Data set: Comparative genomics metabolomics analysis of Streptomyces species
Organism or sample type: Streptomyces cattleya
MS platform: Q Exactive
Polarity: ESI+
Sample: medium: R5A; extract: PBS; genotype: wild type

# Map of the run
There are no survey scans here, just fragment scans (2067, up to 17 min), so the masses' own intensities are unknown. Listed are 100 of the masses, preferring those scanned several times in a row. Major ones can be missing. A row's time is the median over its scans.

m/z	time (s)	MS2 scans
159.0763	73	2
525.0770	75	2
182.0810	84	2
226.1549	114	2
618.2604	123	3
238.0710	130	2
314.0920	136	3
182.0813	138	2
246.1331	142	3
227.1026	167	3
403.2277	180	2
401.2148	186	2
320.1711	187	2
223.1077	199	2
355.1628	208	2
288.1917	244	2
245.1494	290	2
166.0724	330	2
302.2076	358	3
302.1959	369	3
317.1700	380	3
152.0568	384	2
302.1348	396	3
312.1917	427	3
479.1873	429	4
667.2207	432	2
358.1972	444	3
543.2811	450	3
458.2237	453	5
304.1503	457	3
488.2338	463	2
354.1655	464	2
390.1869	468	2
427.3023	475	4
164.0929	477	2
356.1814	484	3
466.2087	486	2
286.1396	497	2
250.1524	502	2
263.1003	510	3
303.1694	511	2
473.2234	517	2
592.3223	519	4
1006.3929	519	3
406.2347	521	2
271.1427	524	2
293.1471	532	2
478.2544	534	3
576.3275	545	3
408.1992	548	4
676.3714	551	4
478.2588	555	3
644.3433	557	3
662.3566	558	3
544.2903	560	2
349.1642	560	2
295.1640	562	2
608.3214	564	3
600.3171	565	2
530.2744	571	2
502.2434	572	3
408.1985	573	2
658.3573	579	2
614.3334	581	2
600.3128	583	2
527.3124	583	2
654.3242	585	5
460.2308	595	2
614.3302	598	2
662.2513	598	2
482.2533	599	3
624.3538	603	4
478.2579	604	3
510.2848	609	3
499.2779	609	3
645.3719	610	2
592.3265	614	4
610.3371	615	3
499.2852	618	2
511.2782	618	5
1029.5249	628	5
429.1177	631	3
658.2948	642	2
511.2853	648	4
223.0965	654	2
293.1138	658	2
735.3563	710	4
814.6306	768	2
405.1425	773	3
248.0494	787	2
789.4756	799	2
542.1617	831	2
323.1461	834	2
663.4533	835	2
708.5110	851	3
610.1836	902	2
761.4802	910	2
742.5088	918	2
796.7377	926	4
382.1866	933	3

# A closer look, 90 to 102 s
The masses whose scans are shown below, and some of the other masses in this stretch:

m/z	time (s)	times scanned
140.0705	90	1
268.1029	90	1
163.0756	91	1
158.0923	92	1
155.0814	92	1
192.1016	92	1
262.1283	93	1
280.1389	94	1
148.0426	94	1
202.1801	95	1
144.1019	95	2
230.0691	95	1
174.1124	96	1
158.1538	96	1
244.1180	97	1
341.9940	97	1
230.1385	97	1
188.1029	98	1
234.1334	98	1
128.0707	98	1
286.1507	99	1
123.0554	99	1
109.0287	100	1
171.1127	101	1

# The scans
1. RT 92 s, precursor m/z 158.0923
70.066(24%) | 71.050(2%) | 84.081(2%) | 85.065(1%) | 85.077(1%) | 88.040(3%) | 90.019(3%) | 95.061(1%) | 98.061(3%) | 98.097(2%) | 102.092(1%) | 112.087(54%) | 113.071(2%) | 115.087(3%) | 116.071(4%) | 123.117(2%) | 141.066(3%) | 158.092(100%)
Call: Likely formula C6H11N3O2 ([M+H]+, ion C6H12N3O2+). Class: Carboxylic acids and derivatives.
Annotated peaks:
- 158.092 precursor
- 141.066 C6H9N2O2+ (NH3 lost)
- 116.071 C5H10NO2+ (CH2N2 lost)
- 115.087 C5H11N2O+ (HNCO lost)
- 113.071 C5H9N2O+ (CH3NO lost)
- 112.087 C5H10N3+ (CH2O2 lost)
- 98.061 C5H8NO+ (CH4N2O lost)
- 88.040 C3H6NO2+ (C3H6N2 lost)
- 84.081 C5H10N+ (CH2N2O2 lost)
- 70.066 C4H8N+ (C2H4N2O2 lost)
Chance of each structure for C6H11N3O2 [M+H]+:
- 2-amino-5-(cyanoamino)pentanoic acid, N#CNCCCC(N)C(=O)O 0.25
- NC1=NCCCC(C(=O)O)N1 0.23
- 2-amino-2-(propyliminomethylimino)acetic acid, CCCN=CN=C(N)C(=O)O 0.04
- not listed 0.48

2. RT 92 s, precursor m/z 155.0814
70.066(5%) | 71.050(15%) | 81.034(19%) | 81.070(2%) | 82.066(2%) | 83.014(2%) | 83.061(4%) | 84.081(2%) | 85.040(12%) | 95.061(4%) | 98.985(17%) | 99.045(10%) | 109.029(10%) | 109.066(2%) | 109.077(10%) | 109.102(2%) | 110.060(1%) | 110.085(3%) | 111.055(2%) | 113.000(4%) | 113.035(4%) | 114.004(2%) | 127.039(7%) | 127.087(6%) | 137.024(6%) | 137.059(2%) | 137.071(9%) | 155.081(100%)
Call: The ion is C7H11N2O2+.
Annotated peaks:
- 155.081 precursor
- 137.071 C7H9N2O+ (H2O lost)
- 127.087 C6H11N2O+ (CO lost)
- 113.035 C4H5N2O2+ (C3H6 lost)
- 111.055 C5H7N2O+ (C2H4O lost)
- 110.060 C6H8NO+ (CH3NO lost)
- 109.077 C6H9N2+ (CH2O2 lost)
- 109.029 C6H5O2+ (CH6N2 lost)
- 99.045 C5H7O2+ (C2H4N2 lost)
- 95.061 C5H7N2+ (C2H4O2 lost)
- 85.040 C3H5N2O+ (C4H6O lost)
- 84.081 C5H10N+ (C2HNO2 lost)
- 83.061 C4H7N2+ (C3H4O2 lost)
- 83.014 C4H3O2+ (C3H8N2 lost)
- 82.066 C5H8N+ (C2H3NO2 lost)
- 81.070 C6H9+ (CH2N2O2 lost)
- 81.034 C5H5O+ (C2H6N2O lost)
- 71.050 C4H7O+ (C3H4N2O lost)
- 70.066 C4H8N+ (C3H3NO2 lost)
Chance of each structure for C7H10N2O2 [M+H]+:
- Cyclo-prolylglycine, O=C1NCC(=O)N2CCCC12 0.13
- 3-prop-2-enylpiperazine-2,5-dione, C=CCC1NC(=O)CNC1=O 0.06
- 6,7,8,8a-tetrahydro-4H-pyrrolo[1,2-a]pyrazine-1,3-dione, O=C1CN2CCCC2C(=O)N1 0.03
- not listed 0.78

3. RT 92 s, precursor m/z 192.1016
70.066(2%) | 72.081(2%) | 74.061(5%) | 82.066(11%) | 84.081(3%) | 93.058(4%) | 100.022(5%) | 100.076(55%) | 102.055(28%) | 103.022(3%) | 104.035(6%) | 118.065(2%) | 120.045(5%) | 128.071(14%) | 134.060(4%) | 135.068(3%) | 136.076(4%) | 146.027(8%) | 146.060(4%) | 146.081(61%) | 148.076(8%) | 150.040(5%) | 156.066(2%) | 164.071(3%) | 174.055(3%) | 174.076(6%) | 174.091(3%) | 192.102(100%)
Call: Tentative composition C11H14NO2+. This spectrum alone may not be enough to confirm it.
Annotated peaks:
- 192.102 precursor
- 174.091 C11H12NO+ (H2O lost)
- 164.071 C9H10NO2+ (C2H4 lost)
- 148.076 C9H10NO+ (C2H4O lost)
- 146.060 C9H8NO+ (C2H6O lost)
- 136.076 C8H10NO+ (C3H4O lost)
- 134.060 C8H8NO+ (C3H6O lost)
- 128.071 C6H10NO2+ (C5H4 lost)
- 120.045 C7H6NO+ (C4H8O lost)
- 118.065 C8H8N+ (C3H6O2 lost)
- 102.055 C4H8NO2+ (C7H6 lost)
- 100.076 C5H10NO+ (C6H4O lost)
- 84.081 C5H10N+
- 82.066 C5H8N+
- 74.061 C3H8NO+

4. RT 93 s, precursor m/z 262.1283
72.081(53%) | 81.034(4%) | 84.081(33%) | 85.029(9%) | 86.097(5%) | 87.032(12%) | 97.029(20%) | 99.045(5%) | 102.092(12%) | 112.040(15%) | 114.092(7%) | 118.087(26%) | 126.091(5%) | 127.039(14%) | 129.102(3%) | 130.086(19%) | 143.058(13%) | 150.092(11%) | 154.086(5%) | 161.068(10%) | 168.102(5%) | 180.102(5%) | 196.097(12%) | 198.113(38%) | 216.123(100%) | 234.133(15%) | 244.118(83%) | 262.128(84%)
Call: The ion is C11H20NO6+.
Annotated peaks:
- 262.128 precursor
- 244.118 C11H18NO5+ (H2O lost)
- 234.133 C10H20NO5+ (CO lost)
- 216.123 C10H18NO4+ (CH2O2 lost)
- 198.113 C10H16NO3+ (CH2O2 + H2O lost)
- 196.097 C10H14NO3+
- 180.102 C10H14NO2+
- 168.102 C9H14NO2+ (C2H6O4 lost)
- 154.086 C8H12NO2+
- 150.092 C9H12NO+
- 130.086 C6H12NO2+
- 127.039 C6H7O3+
- 126.091 C7H12NO+
- 118.087 C5H12NO2+
- 114.092 C6H12NO+
- 112.040 C5H6NO2+
- 102.092 C5H12NO+
- 99.045 C5H7O2+
- 97.029 C5H5O2+
- 86.097 C5H12N+
- 85.029 C4H5O2+
- 84.081 C5H10N+
- 72.081 C4H10N+

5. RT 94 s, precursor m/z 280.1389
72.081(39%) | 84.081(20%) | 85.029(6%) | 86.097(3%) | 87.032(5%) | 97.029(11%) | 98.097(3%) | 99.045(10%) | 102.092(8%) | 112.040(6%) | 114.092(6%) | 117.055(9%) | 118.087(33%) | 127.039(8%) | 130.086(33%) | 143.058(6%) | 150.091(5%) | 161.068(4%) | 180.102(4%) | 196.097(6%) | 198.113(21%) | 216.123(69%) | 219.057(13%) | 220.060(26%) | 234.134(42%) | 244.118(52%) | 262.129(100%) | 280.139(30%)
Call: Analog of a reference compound (CC(C)(C)C(N)C(=O)OCC(=O)C(O)C(O)C(O)CO); mass difference -14.0157, -CH2. Likely C11H21NO7, observed as [M+H]+. The formula is firmer than the structure.
Annotated peaks:
- 280.139 precursor
- 262.129 C11H20NO6+ (H2O lost)
- 244.118 C11H18NO5+ (2 H2O lost)
- 234.134 C10H20NO5+ (CH2O2 lost)
- 216.123 C10H18NO4+ (CH2O2 + H2O lost)
- 198.113 C10H16NO3+
- 196.097 C10H14NO3+
- 150.091 C9H12NO+
- 130.086 C6H12NO2+
- 118.087 C5H12NO2+
- 114.092 C6H12NO+
- 102.092 C5H12NO+
- 98.097 C6H12N+
- 97.029 C5H5O2+
- 86.097 C5H12N+
- 85.029 C4H5O2+
- 84.081 C5H10N+
- 72.081 C4H10N+

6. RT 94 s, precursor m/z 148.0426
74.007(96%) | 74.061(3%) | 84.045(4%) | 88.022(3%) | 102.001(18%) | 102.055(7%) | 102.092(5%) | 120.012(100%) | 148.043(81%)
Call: The ion is C5H10NO2S+.
Annotated peaks:
- 148.043 precursor
- 120.012 C3H6NO2S+ (C2H4 lost)
- 102.055 C4H8NO2+ (CH2S lost)
- 102.001 C3H4NOS+ (C2H6O lost)
- 84.045 C4H6NO+ (CH4OS lost)
- 74.007 C2H4NS+ (C3H6O2 lost)

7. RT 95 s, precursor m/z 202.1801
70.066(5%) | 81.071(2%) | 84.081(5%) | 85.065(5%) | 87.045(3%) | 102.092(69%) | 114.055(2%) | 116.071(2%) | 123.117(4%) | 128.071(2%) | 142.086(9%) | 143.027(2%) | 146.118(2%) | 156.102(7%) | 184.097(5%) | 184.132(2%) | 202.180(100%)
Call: Tentative: 4-Hydroxy-1-(2-hydroxyethyl)-2,2,6,6-tetramethylpiperidine (C11H23NO2, [M+H]+), CC1(C)CC(O)CC(C)(C)N1CCO, or a close isomer.
Annotated peaks:
- 202.180 precursor
- 146.118 C7H16NO2+ (C4H8 lost)
- 123.117 C9H15+
- 102.092 C5H12NO+
- 85.065 C5H9O+
- 84.081 C5H10N+
- 81.071 C6H9+

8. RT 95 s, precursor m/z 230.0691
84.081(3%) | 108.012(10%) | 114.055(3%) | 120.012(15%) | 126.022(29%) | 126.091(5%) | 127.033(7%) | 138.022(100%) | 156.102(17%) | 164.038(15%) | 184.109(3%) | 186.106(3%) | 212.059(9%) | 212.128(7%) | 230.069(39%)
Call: [M+H]+ of TES (C6H15NO6S); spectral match. C(CO)(CO)(CO)NCCS(=O)(=O)O Isomers are not excluded.
Annotated peaks:
- 230.069 precursor
- 212.059 C6H14NO5S+ (H2O lost)
- 164.038 C5H10NO3S+
- 138.022 C3H8NO3S+ (C3H8O3 lost)
- 126.022 C2H8NO3S+
- 120.012 C3H6NO2S+
- 108.012 C2H6NO2S+

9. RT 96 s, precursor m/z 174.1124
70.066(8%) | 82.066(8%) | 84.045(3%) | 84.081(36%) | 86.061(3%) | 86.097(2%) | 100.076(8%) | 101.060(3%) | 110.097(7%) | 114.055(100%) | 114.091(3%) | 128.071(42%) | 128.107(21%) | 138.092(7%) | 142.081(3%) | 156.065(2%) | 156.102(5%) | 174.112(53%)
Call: The ion is C8H16NO3+.
Annotated peaks:
- 174.112 precursor
- 156.102 C8H14NO2+ (H2O lost)
- 138.092 C8H12NO+ (2 H2O lost)
- 128.107 C7H14NO+ (CH2O2 lost)
- 128.071 C6H10NO2+ (C2H6O lost)
- 114.055 C5H8NO2+ (C3H8O lost)
- 110.097 C7H12N+ (CH2O2 + H2O lost)
- 100.076 C5H10NO+ (C3H6O2 lost)
- 84.081 C5H10N+ (C3H6O3 lost)
- 82.066 C5H8N+ (C3H8O3 lost)
- 70.066 C4H8N+

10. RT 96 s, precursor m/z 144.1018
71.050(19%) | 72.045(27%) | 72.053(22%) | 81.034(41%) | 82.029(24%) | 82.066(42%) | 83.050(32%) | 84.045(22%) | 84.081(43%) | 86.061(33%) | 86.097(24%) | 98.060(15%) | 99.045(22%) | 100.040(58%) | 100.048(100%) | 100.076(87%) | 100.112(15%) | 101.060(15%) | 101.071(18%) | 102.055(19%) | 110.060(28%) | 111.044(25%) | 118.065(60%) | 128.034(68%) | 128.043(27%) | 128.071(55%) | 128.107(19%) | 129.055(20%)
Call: The ion is C7H14NO2+.
Annotated peaks:
- 128.071 C6H10NO2+ (CH4 lost)
- 110.060 C6H8NO+
- 102.055 C4H8NO2+ (C3H6 lost)
- 101.060 C5H9O2+ (C2H5N lost)
- 100.112 C6H14N+ (CO2 lost)
- 100.076 C5H10NO+ (C2H4O lost)
- 100.040 C4H6NO2+ (C3H8 lost)
- 99.045 C5H7O2+ (C2H7N lost)
- 98.060 C5H8NO+ (C2H6O lost)
- 86.097 C5H12N+ (C2H2O2 lost)
- 86.061 C4H8NO+ (C3H6O lost)
- 84.081 C5H10N+ (C2H4O2 lost)
- 84.045 C4H6NO+ (C3H8O lost)
- 83.050 C5H7O+ (C2H7NO lost)
- 82.066 C5H8N+ (C2H6O2 lost)
- 82.029 C4H4NO+
- 81.034 C5H5O+
- 72.045 C3H6NO+ (C4H8O lost)
- 71.050 C4H7O+ (C3H7NO lost)

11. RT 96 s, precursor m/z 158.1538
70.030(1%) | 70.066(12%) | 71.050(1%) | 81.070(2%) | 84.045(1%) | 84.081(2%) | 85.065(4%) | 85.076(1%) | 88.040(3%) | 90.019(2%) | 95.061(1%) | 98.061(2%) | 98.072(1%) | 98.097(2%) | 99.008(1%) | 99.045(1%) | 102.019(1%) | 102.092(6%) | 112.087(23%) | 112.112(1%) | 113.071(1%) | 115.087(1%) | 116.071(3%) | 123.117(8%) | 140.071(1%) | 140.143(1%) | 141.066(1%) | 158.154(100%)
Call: Likely formula C9H19NO ([M+H]+, ion C9H20NO+).

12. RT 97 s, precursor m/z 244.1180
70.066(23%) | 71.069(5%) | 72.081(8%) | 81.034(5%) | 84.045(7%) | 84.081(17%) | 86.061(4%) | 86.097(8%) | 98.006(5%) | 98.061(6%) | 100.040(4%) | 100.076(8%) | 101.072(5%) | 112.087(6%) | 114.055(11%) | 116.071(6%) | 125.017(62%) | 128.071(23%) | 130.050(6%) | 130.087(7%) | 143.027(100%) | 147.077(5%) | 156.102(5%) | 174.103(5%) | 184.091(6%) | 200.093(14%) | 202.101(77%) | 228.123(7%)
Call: Tentative composition C11H18NO5+. Some main peaks are unassigned, so the spectrum may be mixed.

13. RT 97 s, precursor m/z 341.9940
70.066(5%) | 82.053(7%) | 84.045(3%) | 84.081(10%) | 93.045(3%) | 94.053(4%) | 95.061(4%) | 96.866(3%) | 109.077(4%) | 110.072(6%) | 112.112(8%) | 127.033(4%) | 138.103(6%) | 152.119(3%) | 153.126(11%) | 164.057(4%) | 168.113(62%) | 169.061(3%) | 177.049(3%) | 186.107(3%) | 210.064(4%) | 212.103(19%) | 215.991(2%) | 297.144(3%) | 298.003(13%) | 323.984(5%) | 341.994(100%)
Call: By mass alone: 138.103 C7H12N3+, 112.112 C7H14N+, 110.072 C5H8N3+, 95.061 C5H7N2+, 84.081 C5H10N+, 84.045 C4H6NO+, 70.066 C4H8N+. Often a marker: 84.081 (lysine or pipecolate immonium); isomers are possible.

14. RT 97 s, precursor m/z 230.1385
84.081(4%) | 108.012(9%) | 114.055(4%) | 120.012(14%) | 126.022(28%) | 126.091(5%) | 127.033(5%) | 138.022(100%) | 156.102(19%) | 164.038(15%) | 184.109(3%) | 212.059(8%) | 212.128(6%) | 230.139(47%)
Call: Tentative composition C11H20NO4+. Some main peaks are unassigned, so the spectrum may be mixed.

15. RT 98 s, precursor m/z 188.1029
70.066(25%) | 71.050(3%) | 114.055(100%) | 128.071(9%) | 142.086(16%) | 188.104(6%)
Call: Likely formula C7H13N3O3 ([M+H]+, ion C7H14N3O3+).
Annotated peaks:
- 188.104 precursor
- 128.071 C6H10NO2+ (CH4N2O lost)
- 114.055 C5H8NO2+ (C2H6N2O lost)
- 70.066 C4H8N+
Chance of each structure for C7H13N3O3 [M+H]+:
- 5-(3-methylguanidino)-2-oxopentanoate, CNC(=N)NCCCC(=O)C(=O)O 0.15
- not listed 0.85

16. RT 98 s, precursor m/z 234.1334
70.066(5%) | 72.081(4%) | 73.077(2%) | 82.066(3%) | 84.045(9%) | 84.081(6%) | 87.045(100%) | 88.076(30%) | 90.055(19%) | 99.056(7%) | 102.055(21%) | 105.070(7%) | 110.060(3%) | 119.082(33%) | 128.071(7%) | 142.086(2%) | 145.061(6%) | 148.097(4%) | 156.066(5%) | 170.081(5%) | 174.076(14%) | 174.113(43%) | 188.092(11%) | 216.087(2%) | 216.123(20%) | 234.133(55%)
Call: Likely formula C10H19NO5 ([M+H]+, ion C10H20NO5+).
Annotated peaks:
- 234.133 precursor
- 216.123 C10H18NO4+ (H2O lost)
- 188.092 C8H14NO4+ (C2H6O lost)
- 174.113 C8H16NO3+ (C2H4O2 lost)
- 174.076 C7H12NO4+ (C3H8O lost)
- 170.081 C8H12NO3+
- 156.066 C7H10NO3+
- 148.097 C6H14NO3+ (C4H6O2 lost)
- 128.071 C6H10NO2+
- 105.070 C8H9+
- 102.055 C4H8NO2+
- 90.055 C3H8NO2+
- 88.076 C4H10NO+
- 87.045 C4H7O2+
- 84.081 C5H10N+
- 84.045 C4H6NO+
- 72.081 C4H10N+
- 70.066 C4H8N+
Chance of each structure for C10H19NO5 [M+H]+:
- Hopantenic acid, CC(C)(CO)C(O)C(=O)NCCCC(=O)O 0.16
- 2-[2-acetyloxyethyl(2-hydroxyethyl)amino]ethyl acetate, CC(=O)OCCN(CCO)CCOC(C)=O 0.07
- not listed 0.77

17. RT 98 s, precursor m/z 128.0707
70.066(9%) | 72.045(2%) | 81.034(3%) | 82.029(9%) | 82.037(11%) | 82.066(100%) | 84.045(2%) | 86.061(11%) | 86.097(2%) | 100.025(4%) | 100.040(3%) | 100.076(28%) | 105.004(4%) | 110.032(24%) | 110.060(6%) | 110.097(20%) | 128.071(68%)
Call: The ion is C6H10NO2+.
Annotated peaks:
- 128.071 precursor
- 110.060 C6H8NO+ (H2O lost)
- 100.076 C5H10NO+ (CO lost)
- 86.061 C4H8NO+ (C2H2O lost)
- 82.066 C5H8N+ (CH2O2 lost)
- 82.029 C4H4NO+ (C2H6O lost)
- 70.066 C4H8N+ (C2H2O2 lost)

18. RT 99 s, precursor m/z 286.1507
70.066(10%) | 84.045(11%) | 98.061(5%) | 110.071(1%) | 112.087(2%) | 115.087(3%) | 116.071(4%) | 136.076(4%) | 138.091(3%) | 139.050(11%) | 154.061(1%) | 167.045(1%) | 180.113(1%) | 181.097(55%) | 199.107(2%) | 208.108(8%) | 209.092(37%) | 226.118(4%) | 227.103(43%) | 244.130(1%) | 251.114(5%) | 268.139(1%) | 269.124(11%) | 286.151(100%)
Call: Likely formula C11H19N5O4 ([M+H]+, ion C11H20N5O4+). Class: Carboxylic acids and derivatives.
Annotated peaks:
- 286.151 precursor
- 269.124 C11H17N4O4+ (NH3 lost)
- 251.114 C11H15N4O3+ (H2O + NH3 lost)
- 227.103 C10H15N2O4+ (CH5N3 lost)
- 226.118 C10H16N3O3+ (CH4N2O lost)
- 209.092 C10H13N2O3+ (CH7N3O lost)
- 208.108 C10H14N3O2+ (CH6N2O2 lost)
- 181.097 C9H13N2O2+
- 139.050 C6H7N2O2+
- 138.091 C8H12NO+
- 136.076 C8H10NO+
- 116.071 C5H10NO2+
- 115.087 C5H11N2O+
- 112.087 C5H10N3+
- 98.061 C5H8NO+
- 84.045 C4H6NO+
- 70.066 C4H8N+
Chance of each structure for C11H19N5O4 [M+H]+:
- cyclo(L-arginyl-glutamyl), N=C(N)NCCCC1NC(=O)C(CCC(=O)O)NC1=O 0.48
- not listed 0.52

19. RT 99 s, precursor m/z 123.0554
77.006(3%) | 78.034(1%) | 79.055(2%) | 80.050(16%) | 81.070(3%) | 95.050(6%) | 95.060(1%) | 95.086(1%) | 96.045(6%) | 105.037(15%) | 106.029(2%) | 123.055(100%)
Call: The ion is C6H7N2O+.

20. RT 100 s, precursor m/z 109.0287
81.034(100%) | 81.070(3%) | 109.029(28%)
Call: The ion is C6H5O2+.
Annotated peaks:
- 109.029 precursor
- 81.034 C5H5O+ (CO lost)

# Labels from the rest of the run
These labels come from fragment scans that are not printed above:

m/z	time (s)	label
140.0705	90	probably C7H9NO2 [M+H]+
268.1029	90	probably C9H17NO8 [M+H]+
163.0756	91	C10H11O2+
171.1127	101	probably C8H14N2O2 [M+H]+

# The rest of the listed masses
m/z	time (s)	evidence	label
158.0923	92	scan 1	probably C6H11N3O2 [M+H]+
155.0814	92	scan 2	C7H11N2O2+
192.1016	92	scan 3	tentatively C11H14NO2+
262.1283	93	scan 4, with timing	probably [M+H-H2O]+ of the molecule that gives 280.1389 (C11H21NO7)
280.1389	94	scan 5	probably C11H21NO7 [M+H]+
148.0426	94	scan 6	C5H10NO2S+
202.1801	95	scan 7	tentatively 4-Hydroxy-1-(2-hydroxyethyl)-2,2,6,6-tetramethylpiperidine or an isomer, C11H23NO2 [M+H]+, usually a lab contaminant
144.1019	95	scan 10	C7H14NO2+
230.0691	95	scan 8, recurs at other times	putatively TES, C6H15NO6S [M+H]+, usually a lab contaminant (perhaps background, or a peak's tail)
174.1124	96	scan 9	C8H16NO3+
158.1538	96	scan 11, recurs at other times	probably C9H19NO [M+H]+ (perhaps background, or a peak's tail)
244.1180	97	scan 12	tentatively C11H18NO5+ (the spectrum may be mixed)
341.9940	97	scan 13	unknown
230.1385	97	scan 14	tentatively C11H20NO4+ (the spectrum may be mixed)
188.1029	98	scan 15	probably C7H13N3O3 [M+H]+
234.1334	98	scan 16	probably C10H19NO5 [M+H]+
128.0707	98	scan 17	C6H10NO2+
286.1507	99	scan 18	probably C11H19N5O4 [M+H]+
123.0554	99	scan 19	probably C6H7N2O+
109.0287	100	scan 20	C6H5O2+

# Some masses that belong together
- At 94 s, 2 masses probably come from one molecule, C11H21NO7: 280.1389 [M+H]+ and 262.1283 [M+H-H2O]+.